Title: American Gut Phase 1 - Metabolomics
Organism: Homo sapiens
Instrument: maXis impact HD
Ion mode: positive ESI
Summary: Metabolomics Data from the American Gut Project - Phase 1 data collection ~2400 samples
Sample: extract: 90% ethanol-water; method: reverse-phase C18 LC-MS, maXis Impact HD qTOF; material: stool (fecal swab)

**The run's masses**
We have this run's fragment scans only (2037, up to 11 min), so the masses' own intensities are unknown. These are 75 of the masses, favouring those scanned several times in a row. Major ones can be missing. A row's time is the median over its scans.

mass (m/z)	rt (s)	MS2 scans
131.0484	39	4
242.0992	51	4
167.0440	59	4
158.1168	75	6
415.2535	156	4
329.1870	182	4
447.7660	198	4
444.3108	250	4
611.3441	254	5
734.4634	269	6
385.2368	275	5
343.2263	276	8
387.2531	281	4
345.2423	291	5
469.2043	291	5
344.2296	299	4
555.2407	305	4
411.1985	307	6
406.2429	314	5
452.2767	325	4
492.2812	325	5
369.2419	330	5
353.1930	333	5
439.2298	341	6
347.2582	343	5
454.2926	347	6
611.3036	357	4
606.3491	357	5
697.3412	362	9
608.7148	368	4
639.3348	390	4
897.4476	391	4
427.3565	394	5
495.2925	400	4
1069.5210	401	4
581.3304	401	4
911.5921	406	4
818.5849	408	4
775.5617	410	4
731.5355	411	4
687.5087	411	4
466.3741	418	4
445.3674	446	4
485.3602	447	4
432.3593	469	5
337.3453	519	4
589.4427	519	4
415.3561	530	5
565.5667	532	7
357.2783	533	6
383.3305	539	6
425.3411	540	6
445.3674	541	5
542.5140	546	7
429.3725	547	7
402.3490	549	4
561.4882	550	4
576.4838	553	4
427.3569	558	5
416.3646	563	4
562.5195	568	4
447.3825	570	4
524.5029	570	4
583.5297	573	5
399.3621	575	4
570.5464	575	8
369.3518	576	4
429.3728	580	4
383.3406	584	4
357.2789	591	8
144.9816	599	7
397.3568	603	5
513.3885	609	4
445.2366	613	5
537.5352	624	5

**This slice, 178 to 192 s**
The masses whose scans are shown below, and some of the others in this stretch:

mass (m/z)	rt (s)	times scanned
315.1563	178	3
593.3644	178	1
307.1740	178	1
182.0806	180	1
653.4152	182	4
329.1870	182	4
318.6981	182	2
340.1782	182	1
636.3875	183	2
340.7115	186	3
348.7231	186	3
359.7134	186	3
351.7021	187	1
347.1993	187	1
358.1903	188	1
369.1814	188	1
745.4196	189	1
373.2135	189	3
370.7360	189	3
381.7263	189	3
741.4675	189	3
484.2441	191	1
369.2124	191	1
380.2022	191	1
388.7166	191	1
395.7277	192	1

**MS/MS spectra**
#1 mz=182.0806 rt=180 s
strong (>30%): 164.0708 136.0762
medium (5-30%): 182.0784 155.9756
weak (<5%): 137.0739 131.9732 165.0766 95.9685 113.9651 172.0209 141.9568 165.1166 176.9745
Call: Ion C9H12NO3+, likely [M+H]+ of C9H11NO3; structure open. A better scan would help confirm this.
Fragment ions: 164.0708: C9H10NO2+ loss of H2O; 182.0784: C9H12NO3+ precursor

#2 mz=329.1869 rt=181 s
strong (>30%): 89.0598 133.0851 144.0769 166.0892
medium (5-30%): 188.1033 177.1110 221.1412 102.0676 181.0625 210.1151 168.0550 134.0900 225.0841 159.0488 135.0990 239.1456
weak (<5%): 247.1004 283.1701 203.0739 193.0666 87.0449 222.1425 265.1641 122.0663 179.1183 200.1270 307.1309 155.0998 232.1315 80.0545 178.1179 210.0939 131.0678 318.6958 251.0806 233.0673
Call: Tentative formulas, best first: C17H30O4P+, score 0.09. Fragments with one fitting formula: 89.0598 C4H9O2+. Possible markers: 89.0598 (polyethylene glycol unit).

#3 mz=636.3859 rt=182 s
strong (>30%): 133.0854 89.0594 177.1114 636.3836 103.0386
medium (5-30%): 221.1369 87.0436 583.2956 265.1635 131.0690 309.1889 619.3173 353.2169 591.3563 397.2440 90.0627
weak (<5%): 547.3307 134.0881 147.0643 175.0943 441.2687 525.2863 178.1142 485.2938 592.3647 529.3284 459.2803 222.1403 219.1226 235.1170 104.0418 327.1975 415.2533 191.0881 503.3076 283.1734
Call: Fragments with one fitting formula: 103.0386 C4H7O3+, 89.0594 C4H9O2+, 87.0436 C4H7O2+. Possible markers: 89.0594 (polyethylene glycol unit).

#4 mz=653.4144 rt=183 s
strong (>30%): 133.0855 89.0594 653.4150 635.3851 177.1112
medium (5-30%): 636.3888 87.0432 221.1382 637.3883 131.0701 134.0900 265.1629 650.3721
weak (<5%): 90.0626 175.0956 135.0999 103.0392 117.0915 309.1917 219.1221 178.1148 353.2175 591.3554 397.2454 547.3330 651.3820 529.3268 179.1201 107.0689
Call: Fragments with one fitting formula: 133.0855 C6H13O3+, 131.0701 C6H11O3+, 89.0594 C4H9O2+, 87.0432 C4H7O2+. Possible markers: 133.0855 (polyethylene glycol unit), 89.0594 (polyethylene glycol unit).

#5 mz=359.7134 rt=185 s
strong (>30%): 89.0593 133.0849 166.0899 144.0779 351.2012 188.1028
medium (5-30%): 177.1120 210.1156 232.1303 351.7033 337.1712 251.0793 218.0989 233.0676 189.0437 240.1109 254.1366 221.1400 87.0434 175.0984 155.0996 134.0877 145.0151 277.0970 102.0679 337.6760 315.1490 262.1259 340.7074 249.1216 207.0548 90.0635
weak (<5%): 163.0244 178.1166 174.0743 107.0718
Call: Fragments with one fitting formula: 89.0593 C4H9O2+, 87.0434 C4H7O2+. Possible markers: 89.0593 (polyethylene glycol unit).

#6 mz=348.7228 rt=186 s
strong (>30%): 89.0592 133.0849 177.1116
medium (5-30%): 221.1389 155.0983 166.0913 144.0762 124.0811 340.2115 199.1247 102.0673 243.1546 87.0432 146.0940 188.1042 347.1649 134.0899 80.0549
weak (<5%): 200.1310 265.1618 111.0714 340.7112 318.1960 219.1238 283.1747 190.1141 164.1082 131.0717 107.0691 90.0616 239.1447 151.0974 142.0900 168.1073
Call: Fragments with one fitting formula: 89.0592 C4H9O2+, 87.0432 C4H7O2+. Possible markers: 89.0592 (polyethylene glycol unit).

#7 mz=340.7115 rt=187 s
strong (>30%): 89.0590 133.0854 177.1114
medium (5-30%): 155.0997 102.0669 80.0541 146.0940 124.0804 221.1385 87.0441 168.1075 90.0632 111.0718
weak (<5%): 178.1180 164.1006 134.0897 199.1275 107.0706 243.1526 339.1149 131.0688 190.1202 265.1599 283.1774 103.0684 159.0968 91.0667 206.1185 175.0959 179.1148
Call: Fragments with one fitting formula: 89.0590 C4H9O2+, 87.0441 C4H7O2+. Possible markers: 89.0590 (polyethylene glycol unit).

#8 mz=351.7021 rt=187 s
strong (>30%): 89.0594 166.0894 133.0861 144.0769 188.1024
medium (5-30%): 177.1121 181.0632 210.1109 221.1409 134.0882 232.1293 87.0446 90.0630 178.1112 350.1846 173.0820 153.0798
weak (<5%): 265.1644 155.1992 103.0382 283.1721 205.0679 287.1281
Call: Fragments with one fitting formula: 133.0861 C6H13O3+, 89.0594 C4H9O2+, 87.0446 C4H7O2+. Possible markers: 133.0861 (polyethylene glycol unit), 89.0594 (polyethylene glycol unit).

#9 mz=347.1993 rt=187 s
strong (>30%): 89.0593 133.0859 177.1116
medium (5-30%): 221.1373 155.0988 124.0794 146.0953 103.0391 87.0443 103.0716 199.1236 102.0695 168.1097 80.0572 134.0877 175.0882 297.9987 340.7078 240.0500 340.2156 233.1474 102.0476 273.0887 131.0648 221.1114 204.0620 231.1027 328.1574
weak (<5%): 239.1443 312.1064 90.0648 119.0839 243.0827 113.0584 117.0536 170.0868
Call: Fragments with one fitting formula: 146.0953 C10H12N+, 133.0859 C6H13O3+, 103.0391 C4H7O3+, 89.0593 C4H9O2+, 87.0443 C4H7O2+. Possible markers: 133.0859 (polyethylene glycol unit), 89.0593 (polyethylene glycol unit).

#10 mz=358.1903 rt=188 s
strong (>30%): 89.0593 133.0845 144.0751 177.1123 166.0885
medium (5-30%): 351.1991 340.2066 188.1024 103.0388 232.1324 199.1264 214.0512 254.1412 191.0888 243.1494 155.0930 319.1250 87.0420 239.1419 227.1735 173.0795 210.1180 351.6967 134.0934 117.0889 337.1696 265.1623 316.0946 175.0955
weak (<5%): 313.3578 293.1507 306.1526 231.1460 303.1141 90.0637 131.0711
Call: Fragments with one fitting formula: 103.0388 C4H7O3+, 89.0593 C4H9O2+. Possible markers: 89.0593 (polyethylene glycol unit).

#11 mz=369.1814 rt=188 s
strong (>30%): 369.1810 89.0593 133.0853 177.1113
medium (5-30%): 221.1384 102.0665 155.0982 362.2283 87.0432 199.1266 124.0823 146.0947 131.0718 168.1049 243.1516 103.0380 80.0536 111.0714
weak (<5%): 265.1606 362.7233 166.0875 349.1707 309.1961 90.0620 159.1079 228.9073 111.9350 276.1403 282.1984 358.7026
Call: Ion formula probably C21H25N2O4+. A better scan would help confirm this.
Fragment ions: 87.0432: C4H7O2+; 103.0380: C4H7O3+; 131.0718: C9H9N+•; 369.1810: C21H25N2O4+ precursor

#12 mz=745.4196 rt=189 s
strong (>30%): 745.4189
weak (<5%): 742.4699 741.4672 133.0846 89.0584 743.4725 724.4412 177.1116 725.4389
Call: Ion formula probably C32H66NaO17+. A better scan would help confirm this.

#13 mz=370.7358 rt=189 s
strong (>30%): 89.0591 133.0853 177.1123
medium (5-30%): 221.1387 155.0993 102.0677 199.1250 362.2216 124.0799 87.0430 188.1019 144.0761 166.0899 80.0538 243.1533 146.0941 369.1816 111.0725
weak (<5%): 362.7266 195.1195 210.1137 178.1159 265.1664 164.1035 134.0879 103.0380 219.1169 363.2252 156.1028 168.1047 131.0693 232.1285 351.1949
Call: Fragments with one fitting formula: 89.0591 C4H9O2+, 87.0430 C4H7O2+. Possible markers: 89.0591 (polyethylene glycol unit).

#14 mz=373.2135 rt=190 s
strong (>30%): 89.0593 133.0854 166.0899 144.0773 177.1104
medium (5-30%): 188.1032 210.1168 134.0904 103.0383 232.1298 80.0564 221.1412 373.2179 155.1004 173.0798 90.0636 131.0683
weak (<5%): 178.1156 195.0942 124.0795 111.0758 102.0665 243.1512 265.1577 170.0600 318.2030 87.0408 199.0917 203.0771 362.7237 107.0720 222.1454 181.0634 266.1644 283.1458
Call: Likely magnesium adduct ion: MgC11H33N4O8+.

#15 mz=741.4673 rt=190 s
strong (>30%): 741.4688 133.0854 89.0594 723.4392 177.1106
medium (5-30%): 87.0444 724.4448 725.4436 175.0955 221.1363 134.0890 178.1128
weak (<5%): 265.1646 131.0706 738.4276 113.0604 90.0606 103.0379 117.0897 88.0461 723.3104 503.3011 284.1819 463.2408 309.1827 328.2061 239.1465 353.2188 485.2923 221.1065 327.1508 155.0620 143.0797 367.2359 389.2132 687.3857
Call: Fragments with one fitting formula: 89.0594 C4H9O2+, 87.0444 C4H7O2+. Possible markers: 89.0594 (polyethylene glycol unit).

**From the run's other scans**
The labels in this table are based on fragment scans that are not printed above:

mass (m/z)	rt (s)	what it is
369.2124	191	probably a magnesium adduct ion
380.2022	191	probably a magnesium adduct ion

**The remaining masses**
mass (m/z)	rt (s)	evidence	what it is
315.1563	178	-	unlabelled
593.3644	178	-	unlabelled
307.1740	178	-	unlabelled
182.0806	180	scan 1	probably C9H11NO3 [M+H]+
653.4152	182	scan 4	unlabelled
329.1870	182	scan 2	unlabelled
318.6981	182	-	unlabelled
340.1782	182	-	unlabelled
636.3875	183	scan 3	unlabelled
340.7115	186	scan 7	unlabelled
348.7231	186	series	likely an ethoxylated polymer, in a series with steps of C2H4O
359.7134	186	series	likely an ethoxylated polymer, in a series with steps of C2H4O
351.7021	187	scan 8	unlabelled
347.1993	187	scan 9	unlabelled
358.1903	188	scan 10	unlabelled
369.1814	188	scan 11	tentatively C21H25N2O4+
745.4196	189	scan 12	tentatively C32H66NaO17+
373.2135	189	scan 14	probably a magnesium adduct ion
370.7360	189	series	likely an ethoxylated polymer, in a series with steps of C2H4O
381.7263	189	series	likely an ethoxylated polymer, in a series with steps of C2H4O
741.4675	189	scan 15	unlabelled
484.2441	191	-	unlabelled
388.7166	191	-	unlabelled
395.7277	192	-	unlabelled